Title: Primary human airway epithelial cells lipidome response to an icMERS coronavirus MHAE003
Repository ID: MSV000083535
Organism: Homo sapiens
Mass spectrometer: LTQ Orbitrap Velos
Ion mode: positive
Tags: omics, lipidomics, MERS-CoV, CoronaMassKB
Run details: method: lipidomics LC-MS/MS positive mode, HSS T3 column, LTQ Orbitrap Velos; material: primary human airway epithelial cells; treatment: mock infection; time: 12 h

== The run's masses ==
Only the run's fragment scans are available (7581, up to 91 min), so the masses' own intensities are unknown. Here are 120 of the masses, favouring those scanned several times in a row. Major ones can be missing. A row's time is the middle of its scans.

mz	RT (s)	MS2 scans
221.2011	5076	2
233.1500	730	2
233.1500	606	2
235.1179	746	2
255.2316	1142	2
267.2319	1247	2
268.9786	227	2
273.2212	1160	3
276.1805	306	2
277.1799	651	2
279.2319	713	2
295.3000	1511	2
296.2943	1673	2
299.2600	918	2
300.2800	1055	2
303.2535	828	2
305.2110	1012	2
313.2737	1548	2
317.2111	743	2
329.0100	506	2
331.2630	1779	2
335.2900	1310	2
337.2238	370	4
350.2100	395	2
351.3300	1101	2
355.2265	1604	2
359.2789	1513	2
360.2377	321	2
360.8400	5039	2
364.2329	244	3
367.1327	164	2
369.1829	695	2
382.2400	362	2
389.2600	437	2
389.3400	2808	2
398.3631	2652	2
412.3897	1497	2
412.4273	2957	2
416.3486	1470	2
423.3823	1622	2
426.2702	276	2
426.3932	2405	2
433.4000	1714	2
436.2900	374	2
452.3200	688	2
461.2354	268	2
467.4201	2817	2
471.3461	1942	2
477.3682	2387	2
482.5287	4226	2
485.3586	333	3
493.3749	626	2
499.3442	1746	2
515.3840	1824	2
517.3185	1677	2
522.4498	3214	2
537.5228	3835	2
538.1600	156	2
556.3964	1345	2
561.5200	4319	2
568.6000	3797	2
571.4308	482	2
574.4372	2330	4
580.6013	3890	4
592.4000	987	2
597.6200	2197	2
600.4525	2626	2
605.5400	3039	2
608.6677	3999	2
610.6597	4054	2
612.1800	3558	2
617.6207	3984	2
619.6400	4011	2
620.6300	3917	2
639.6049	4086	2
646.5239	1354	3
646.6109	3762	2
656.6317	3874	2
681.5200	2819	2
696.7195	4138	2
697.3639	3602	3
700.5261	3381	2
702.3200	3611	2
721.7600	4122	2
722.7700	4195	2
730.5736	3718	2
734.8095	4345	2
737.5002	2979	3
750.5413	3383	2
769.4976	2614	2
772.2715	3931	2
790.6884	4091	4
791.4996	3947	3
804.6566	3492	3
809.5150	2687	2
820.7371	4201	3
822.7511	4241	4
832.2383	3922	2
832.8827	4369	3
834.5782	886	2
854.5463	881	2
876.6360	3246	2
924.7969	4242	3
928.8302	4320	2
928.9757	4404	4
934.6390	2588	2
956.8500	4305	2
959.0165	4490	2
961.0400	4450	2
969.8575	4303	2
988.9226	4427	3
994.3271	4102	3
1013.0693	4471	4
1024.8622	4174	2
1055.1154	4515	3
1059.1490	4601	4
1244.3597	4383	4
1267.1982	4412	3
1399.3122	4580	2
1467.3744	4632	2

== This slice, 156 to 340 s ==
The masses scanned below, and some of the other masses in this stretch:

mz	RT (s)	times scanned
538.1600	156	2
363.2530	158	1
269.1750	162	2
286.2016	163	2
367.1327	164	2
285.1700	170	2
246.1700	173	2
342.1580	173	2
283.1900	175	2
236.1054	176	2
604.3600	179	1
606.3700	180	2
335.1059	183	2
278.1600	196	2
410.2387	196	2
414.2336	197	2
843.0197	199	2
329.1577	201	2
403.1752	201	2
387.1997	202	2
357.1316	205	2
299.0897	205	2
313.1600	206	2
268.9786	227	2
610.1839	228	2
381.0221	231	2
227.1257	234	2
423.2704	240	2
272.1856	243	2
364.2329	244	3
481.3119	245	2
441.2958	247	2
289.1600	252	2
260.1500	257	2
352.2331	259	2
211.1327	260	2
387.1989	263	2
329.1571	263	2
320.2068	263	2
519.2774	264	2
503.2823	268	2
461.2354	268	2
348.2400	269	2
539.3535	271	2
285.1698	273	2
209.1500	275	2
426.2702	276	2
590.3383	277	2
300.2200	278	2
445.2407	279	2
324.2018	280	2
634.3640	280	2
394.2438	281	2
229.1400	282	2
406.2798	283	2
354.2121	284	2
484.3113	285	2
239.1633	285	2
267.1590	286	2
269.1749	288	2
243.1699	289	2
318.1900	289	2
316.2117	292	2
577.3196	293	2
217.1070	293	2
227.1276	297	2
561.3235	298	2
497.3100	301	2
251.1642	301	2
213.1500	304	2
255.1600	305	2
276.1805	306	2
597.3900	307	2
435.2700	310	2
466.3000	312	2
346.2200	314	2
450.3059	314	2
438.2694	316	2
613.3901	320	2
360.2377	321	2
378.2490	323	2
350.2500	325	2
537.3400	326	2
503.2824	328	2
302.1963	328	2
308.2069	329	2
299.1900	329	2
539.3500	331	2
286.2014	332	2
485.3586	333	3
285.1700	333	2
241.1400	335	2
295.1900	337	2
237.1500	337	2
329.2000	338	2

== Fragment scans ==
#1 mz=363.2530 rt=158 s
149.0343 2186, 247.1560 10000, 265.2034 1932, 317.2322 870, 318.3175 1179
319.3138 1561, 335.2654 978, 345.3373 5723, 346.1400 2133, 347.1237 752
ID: Tentative composition C22H35O4+. Some main peaks are unassigned, so the spectrum may be mixed.

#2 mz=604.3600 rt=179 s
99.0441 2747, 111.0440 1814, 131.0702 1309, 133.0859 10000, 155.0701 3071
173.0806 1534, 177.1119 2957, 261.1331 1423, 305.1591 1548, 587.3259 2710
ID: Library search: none. Tentative formulas, best first: C30H55NO9P+, score 0.33.

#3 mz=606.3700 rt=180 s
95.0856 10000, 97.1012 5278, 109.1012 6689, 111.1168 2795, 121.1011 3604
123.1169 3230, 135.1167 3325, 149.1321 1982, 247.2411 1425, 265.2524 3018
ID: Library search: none. No confident formula. Low-mass fragments fit 149.1321 C11H17+, 135.1167 C10H15+, 123.1169 C9H15+, 121.1011 C9H13+, 111.1168 C8H15+, 109.1012 C8H13+, 97.1012 C7H13+, 95.0856 C7H11+.

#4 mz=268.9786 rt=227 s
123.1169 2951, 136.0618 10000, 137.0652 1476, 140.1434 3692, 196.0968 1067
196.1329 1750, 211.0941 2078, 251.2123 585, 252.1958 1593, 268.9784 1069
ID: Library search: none. No confident formula.

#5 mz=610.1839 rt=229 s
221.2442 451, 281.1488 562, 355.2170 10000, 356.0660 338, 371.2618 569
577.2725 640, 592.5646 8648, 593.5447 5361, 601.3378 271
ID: Likely siloxane background ion. This scan alone may not settle the call. (p = 0.93)

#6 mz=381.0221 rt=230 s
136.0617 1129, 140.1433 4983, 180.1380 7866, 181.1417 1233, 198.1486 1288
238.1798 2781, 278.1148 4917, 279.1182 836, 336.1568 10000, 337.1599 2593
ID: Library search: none. No confident formula. Low-mass fragments fit 140.1433 C9H18N+.

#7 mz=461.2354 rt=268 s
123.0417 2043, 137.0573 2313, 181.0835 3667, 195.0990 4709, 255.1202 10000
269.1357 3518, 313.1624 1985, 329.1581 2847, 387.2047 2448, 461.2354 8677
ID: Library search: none. Tentative formulas, best first: C20H38NaO10+, score 0.10.

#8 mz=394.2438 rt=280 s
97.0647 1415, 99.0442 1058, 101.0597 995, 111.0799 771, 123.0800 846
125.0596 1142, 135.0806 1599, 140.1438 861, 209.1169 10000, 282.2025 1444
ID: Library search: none. Tentative formulas, best first: C18H36NO8+, score 0.57. Under C18H36NO8+: peaks explained: 209.1169 C12H17O3+, 135.0806 C9H11O+, 125.0596 C7H9O2+, 123.0800 C8H11O+, 111.0799 C7H11O+, 101.0597 C5H9O2+, 99.0442 C5H7O2+, 97.0647 C6H9O+.

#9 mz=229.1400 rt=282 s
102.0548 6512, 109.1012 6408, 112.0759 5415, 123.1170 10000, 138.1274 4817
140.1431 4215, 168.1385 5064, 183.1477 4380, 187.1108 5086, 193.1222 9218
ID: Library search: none. No confident formula.

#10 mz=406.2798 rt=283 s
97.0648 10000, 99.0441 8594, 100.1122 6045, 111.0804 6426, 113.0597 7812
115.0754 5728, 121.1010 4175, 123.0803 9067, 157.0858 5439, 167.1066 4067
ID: Tentative composition C20H40NO7+. This spectrum alone may not be enough to confirm it. (p = 0.59).
Peak formulas, by exact mass: 97.0648 = C6H9O+; 99.0441 = C5H7O2+; 111.0804 = C7H11O+; 113.0597 = C6H9O2+; 115.0754 = C6H11O2+; 121.1010 = C9H13+; 123.0803 = C8H11O+; 157.0858 = C8H13O3+; 167.1066 = C10H15O2+

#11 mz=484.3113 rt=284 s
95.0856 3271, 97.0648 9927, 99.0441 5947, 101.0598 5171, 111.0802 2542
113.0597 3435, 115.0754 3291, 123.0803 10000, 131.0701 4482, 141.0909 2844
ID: Likely formula C22H42O10 ([M+NH4]+, ion C22H46NO10+). (p = 0.73).
Peak formulas, by exact mass: 95.0856 = C7H11+; 97.0648 = C6H9O+; 99.0441 = C5H7O2+; 101.0598 = C5H9O2+; 111.0802 = C7H11O+; 113.0597 = C6H9O2+; 115.0754 = C6H11O2+; 123.0803 = C8H11O+; 131.0701 = C6H11O3+; 141.0909 = C8H13O2+

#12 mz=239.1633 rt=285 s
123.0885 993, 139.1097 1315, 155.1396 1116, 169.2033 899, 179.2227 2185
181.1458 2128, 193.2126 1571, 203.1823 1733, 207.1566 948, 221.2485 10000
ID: Tentative composition C14H23O3+. This scan alone may not settle the call. Some main peaks are unassigned, so the spectrum may be mixed.

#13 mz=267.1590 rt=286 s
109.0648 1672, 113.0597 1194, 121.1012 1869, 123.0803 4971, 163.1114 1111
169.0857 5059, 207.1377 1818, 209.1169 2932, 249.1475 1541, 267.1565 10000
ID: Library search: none. No confident formula. Losses from the precursor: C2H4O2 to 207.1377, C6H10O4 to 121.1012. Low-mass fragments fit 121.1012 C9H13+.

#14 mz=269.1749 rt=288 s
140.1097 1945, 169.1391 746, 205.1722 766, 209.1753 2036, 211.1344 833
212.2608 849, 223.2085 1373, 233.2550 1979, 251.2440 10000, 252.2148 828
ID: The ion is C15H25O4+. This scan alone may not settle the call. Some main peaks are unassigned, so the spectrum may be mixed.

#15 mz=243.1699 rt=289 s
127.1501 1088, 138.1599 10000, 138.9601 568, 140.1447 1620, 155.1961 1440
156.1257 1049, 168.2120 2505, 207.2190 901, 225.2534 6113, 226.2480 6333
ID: The ion is C12H23N2O3+. This scan alone may not settle the call. Some main peaks are unassigned, so the spectrum may be mixed.

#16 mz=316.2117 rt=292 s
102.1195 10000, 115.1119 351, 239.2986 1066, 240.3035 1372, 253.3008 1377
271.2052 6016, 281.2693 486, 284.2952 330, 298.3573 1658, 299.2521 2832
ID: The ion is C16H30NO5+. This scan alone may not settle the call. Some main peaks are unassigned, so the spectrum may be mixed.

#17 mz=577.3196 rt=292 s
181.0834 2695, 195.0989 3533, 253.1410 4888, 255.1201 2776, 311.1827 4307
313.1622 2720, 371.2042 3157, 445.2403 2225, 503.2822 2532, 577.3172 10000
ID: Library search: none. Tentative formulas, best first: C26H50NaO12+, score 0.11.

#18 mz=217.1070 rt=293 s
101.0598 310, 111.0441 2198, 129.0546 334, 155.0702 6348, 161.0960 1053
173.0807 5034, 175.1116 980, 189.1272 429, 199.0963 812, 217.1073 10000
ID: Tentative composition C10H17O5+. This spectrum alone may not be enough to confirm it. (p = 0.71).
Peak formulas, by exact mass: 101.0598 = C5H9O2+; 111.0441 = C6H7O2+; 129.0546 = C6H9O3+; 155.0702 = C8H11O3+; 173.0807 = C8H13O4+; 199.0963 = C10H15O4+; 217.1073 = precursor
Possible structures (probability): Lactone G (AA-DEG), O=C1CCCCC(=O)OCCOCCO1 as [M+H]+ 27%; bis(2-hydroxyethyl) hexanedioate, O=C(CCCCC(=O)OCCO)OCCO as [M+H-H2O]+ 11%; other 62%

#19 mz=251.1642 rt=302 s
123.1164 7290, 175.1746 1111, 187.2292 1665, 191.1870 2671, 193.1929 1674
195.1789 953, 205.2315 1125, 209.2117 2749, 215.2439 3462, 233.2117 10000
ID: The ion is C15H23O3+. This scan alone may not settle the call. Some main peaks are unassigned, so the spectrum may be mixed.

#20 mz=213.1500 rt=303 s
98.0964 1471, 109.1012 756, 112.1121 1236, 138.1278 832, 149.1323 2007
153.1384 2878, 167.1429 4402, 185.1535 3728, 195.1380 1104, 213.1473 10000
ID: Likely formula C12H20O3 ([M+H]+, ion C12H21O3+). (p = 0.72).
Peak formulas, by exact mass: 109.1012 = C8H13+; 149.1323 = C11H17+; 167.1429 = C11H19O+; 185.1535 = C11H21O2+; 195.1380 = C12H19O2+; 213.1473 = precursor

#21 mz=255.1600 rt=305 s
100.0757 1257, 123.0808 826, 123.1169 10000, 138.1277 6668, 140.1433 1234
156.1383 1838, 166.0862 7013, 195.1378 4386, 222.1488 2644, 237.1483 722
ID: Tentative composition C14H23O4+.

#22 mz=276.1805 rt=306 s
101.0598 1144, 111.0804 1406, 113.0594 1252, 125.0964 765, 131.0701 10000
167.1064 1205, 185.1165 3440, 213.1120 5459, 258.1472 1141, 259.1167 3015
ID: Tentative composition C13H26NO5+. Another ion of the same compound would help confirm this. (p = 0.63).
Peak formulas, by exact mass: 101.0598 = C5H9O2+; 111.0804 = C7H11O+; 113.0594 = C6H9O2+; 125.0964 = C8H13O+; 131.0701 = C6H11O3+; 167.1064 = C10H15O2+; 185.1165 = C10H17O3+; 213.1120 = C11H17O4+

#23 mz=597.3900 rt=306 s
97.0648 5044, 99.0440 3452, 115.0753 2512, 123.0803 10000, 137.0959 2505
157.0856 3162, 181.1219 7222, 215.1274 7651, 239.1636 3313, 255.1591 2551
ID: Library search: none. Tentative formulas, best first: C33H58O7P+, score 0.37; C40H53O4+, score 0.09.

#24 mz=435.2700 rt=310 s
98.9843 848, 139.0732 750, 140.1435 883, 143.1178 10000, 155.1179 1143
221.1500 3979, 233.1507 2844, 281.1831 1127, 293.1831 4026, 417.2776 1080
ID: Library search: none. No confident formula. Low-mass fragments fit 140.1435 C9H18N+.

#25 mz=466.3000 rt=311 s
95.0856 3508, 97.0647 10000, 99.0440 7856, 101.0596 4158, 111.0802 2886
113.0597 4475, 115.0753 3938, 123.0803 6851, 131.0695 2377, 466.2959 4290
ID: Likely formula C22H40O9 ([M+NH4]+, ion C22H44NO9+). (p = 0.89).
Peak formulas, by exact mass: 95.0856 = C7H11+; 97.0647 = C6H9O+; 99.0440 = C5H7O2+; 101.0596 = C5H9O2+; 111.0802 = C7H11O+; 113.0597 = C6H9O2+; 115.0753 = C6H11O2+; 123.0803 = C8H11O+; 131.0695 = C6H11O3+; 466.2959 = precursor

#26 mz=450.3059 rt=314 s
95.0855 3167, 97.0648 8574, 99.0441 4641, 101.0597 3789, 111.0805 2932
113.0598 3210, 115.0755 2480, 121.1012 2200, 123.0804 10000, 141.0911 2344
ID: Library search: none. Tentative formulas, best first: C22H44NO8+, score 0.55. Under C22H44NO8+: fragments: 141.0911 C8H13O2+, 123.0804 C8H11O+, 121.1012 C9H13+, 115.0755 C6H11O2+, 113.0598 C6H9O2+, 111.0805 C7H11O+, 101.0597 C5H9O2+, 99.0441 C5H7O2+, 97.0648 C6H9O+, 95.0855 C7H11+.

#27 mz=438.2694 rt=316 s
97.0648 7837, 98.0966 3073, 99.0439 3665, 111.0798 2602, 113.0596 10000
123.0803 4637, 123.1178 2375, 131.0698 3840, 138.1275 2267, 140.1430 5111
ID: Tentative composition C20H40NO9+. This scan alone may not settle the call. (p = 0.58).
Peak formulas, by exact mass: 97.0648 = C6H9O+; 99.0439 = C5H7O2+; 111.0798 = C7H11O+; 113.0596 = C6H9O2+; 123.0803 = C8H11O+; 123.1178 = C9H15+; 131.0698 = C6H11O3+

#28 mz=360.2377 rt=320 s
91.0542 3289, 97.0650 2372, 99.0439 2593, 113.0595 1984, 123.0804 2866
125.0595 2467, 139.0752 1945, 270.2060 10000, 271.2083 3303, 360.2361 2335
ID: Tentative composition C18H34NO6+. This spectrum alone may not be enough to confirm it. (p = 0.55).
Peak formulas, by exact mass: 91.0542 = C7H7+; 97.0650 = C6H9O+; 99.0439 = C5H7O2+; 113.0595 = C6H9O2+; 123.0804 = C8H11O+; 125.0595 = C7H9O2+; 139.0752 = C8H11O2+; 270.2060 = C15H28NO3+; 360.2361 = precursor

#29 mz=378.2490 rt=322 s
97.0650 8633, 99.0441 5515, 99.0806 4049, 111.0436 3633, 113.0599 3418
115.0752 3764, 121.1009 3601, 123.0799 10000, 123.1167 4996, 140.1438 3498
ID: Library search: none. Tentative formulas, best first: C18H36NO7+, score 0.57. Under C18H36NO7+: fragment formulas: 123.1167 C9H15+, 123.0799 C8H11O+, 121.1009 C9H13+, 115.0752 C6H11O2+, 113.0599 C6H9O2+, 111.0436 C6H7O2+, 99.0806 C6H11O+, 99.0441 C5H7O2+, 97.0650 C6H9O+.

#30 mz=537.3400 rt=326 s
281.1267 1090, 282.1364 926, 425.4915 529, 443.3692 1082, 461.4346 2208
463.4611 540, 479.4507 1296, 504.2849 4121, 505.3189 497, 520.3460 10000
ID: Likely siloxane background ion. This scan alone may not settle the call. (p = 0.93)

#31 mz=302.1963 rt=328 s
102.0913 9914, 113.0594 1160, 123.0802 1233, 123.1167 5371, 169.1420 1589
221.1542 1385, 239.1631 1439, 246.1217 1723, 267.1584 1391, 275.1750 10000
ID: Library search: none. No confident formula. Losses from the precursor: H2O + NH3 to 267.1584. Low-mass fragments fit 123.1167 C9H15+.

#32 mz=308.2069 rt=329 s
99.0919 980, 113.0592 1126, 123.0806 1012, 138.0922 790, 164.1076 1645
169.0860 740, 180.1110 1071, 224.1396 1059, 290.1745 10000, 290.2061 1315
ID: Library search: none. Tentative formulas, best first: C15H26N5O2+, score 0.13. Low-mass fragments fit 164.1076 C10H14NO+, 138.0922 C8H12NO+, 99.0919 C5H11N2+.

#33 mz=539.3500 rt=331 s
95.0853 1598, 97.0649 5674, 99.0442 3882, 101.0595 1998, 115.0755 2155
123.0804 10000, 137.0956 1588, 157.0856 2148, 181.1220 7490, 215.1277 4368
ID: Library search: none. Tentative formulas, best first: C29H51N2O5S+, score 0.34. Low-mass fragments fit 95.0853 C7H11+.

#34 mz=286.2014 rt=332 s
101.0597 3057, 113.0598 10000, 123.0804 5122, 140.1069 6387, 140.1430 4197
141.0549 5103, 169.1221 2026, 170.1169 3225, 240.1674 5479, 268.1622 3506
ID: Tentative composition C15H28NO4+. This scan alone may not settle the call. (p = 0.78).
Peak formulas, by exact mass: 101.0597 = C5H9O2+; 113.0598 = C6H9O2+; 123.0804 = C8H11O+; 140.1069 = C8H14NO+; 140.1430 = C9H18N+; 141.0549 = C7H9O3+; 169.1221 = C10H17O2+; 170.1169 = C9H16NO2+

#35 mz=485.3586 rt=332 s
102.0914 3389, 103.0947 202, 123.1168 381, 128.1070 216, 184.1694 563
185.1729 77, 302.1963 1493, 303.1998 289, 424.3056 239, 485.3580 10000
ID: Likely CC1(C)CC(OC(=O)CCC(=O)OC2CC(C)(C)N(CCO)C(C)(C)C2)CC(C)(C)N1CCO (C26H48N2O6, [M+H]+). (p = 0.71).
Peak formulas, by exact mass: 102.0914 = C5H12NO+; 123.1168 = C9H15+; 128.1070 = C7H14NO+; 184.1694 = C11H22NO+ (piece *C1CC(C)(C)N(CCO)C(C)(C)C1); 302.1963 = C15H28NO5+ (piece *OC(=O)CCC(=O)OC1CC(C)(C)N(CCO)C(C)(C)C1); 424.3056 = C24H42NO5+; 485.3580 = precursor
Possible structures for C26H48N2O6 [M+H]+ (probability): CC1(C)CC(OC(=O)CCC(=O)OC2CC(C)(C)N(CCO)C(C)(C)C2)CC(C)(C)N1CCO 71%; CCON1C(C)(C)CC(OC(=O)CCC(=O)OC2CC(C)(C)N(OCC)C(C)(C)C2)CC1(C)C 4%; other 25%

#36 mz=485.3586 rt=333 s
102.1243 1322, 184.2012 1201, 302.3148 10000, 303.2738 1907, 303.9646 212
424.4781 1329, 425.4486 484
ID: The ion is C26H49N2O6+. This scan alone may not settle the call.

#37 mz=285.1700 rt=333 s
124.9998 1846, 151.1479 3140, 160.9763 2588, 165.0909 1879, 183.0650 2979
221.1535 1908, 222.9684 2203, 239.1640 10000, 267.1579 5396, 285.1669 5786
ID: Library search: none. No confident formula. Losses from the precursor: CH2O2 to 239.1640, CH2O2 + H2O to 221.1535. Low-mass fragments fit 151.1479 C11H19+.

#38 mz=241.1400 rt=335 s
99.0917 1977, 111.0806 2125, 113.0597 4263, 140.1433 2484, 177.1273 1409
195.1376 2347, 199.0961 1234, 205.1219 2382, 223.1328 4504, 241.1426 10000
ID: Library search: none. No confident formula.

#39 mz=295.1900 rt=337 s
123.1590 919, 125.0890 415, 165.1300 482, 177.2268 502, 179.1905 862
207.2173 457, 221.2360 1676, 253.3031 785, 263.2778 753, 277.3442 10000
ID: The ion is C17H27O4+. This scan alone may not settle the call. Some main peaks are unassigned, so the spectrum may be mixed.

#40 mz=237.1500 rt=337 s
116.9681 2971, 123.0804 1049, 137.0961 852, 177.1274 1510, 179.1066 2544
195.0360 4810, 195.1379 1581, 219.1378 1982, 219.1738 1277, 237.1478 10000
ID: Tentative composition C14H21O3+. (p = 0.85).
Peak formulas, by exact mass: 123.0804 = C8H11O+; 137.0961 = C9H13O+; 177.1274 = C12H17O+; 179.1066 = C11H15O2+; 195.1379 = C12H19O2+; 219.1378 = C14H19O2+; 237.1478 = precursor

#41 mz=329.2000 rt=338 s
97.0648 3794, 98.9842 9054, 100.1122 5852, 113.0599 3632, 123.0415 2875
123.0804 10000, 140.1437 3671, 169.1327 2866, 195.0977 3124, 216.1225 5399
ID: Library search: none. No confident formula. Low-mass fragments fit 140.1437 C9H18N+, 100.1122 C6H14N+.

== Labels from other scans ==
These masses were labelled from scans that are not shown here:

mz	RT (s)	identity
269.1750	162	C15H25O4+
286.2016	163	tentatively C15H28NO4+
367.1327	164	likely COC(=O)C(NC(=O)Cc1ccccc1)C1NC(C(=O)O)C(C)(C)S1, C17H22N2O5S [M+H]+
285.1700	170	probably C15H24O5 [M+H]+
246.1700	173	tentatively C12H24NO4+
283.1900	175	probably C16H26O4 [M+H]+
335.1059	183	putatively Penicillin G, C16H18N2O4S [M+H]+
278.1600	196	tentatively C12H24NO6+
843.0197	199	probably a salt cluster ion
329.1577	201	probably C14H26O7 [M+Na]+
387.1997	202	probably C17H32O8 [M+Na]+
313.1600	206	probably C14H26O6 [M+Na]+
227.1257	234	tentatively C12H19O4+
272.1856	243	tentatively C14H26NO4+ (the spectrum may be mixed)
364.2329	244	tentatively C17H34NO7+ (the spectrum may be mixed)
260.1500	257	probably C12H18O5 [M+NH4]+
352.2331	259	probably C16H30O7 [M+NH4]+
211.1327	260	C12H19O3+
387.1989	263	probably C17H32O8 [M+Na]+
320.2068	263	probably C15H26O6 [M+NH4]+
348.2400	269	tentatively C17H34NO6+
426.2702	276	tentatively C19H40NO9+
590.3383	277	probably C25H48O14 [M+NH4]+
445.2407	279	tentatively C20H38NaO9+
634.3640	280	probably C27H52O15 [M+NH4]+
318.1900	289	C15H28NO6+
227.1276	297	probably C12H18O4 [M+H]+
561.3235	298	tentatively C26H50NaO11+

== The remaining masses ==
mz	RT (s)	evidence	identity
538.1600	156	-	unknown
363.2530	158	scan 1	tentatively C22H35O4+ (the spectrum may be mixed)
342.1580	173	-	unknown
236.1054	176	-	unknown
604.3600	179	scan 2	unknown
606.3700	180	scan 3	unknown
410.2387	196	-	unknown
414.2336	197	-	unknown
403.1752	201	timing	probably [M+K]+ of the molecule that gives 387.1997 (C17H32O8)
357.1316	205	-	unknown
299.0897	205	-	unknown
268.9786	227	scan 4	unknown
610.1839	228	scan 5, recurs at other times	probably a siloxane background ion (perhaps background, or a peak's tail)
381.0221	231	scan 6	unknown
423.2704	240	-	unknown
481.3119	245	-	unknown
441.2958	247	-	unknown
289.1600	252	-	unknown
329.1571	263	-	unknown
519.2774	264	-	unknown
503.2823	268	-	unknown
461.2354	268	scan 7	unknown
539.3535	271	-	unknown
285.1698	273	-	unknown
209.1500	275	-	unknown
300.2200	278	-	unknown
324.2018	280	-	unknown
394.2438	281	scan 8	unknown
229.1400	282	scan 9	unknown
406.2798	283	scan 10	tentatively C20H40NO7+
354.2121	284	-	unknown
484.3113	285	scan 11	probably C22H42O10 [M+NH4]+
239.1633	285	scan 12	tentatively C14H23O3+ (the spectrum may be mixed)
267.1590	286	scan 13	unknown
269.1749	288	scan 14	probably C15H25O4+ (the spectrum may be mixed)
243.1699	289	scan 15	probably C12H23N2O3+ (the spectrum may be mixed)
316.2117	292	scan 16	probably C16H30NO5+ (the spectrum may be mixed)
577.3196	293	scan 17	unknown
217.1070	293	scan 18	tentatively C10H17O5+
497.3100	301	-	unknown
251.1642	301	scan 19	probably C15H23O3+ (the spectrum may be mixed)
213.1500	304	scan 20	probably C12H20O3 [M+H]+
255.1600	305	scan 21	tentatively C14H23O4+
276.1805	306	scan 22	tentatively C13H26NO5+
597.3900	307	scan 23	unknown
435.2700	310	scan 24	unknown
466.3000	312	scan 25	probably C22H40O9 [M+NH4]+
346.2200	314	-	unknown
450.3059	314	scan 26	unknown
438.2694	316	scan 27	tentatively C20H40NO9+
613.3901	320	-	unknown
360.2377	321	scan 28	tentatively C18H34NO6+
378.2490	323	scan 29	unknown
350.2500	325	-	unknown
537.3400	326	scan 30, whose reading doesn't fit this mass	unknown
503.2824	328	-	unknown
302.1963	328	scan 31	unknown
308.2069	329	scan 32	unknown
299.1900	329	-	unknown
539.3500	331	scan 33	unknown
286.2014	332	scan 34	tentatively C15H28NO4+
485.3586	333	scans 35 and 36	likely CC1(C)CC(OC(=O)CCC(=O)OC2CC(C)(C)N(CCO)C(C)(C)C2)CC(C)(C)N1CCO, C26H48N2O6 [M+H]+, usually a lab contaminant
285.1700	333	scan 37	unknown
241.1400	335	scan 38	unknown
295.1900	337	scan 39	probably C17H27O4+ (the spectrum may be mixed)
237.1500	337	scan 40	tentatively C14H21O3+
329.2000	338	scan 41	unknown

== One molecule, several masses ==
- At 202 s, 2 masses probably come from one molecule, C17H32O8: 387.1997 [M+Na]+ and 403.1752 [M+K]+.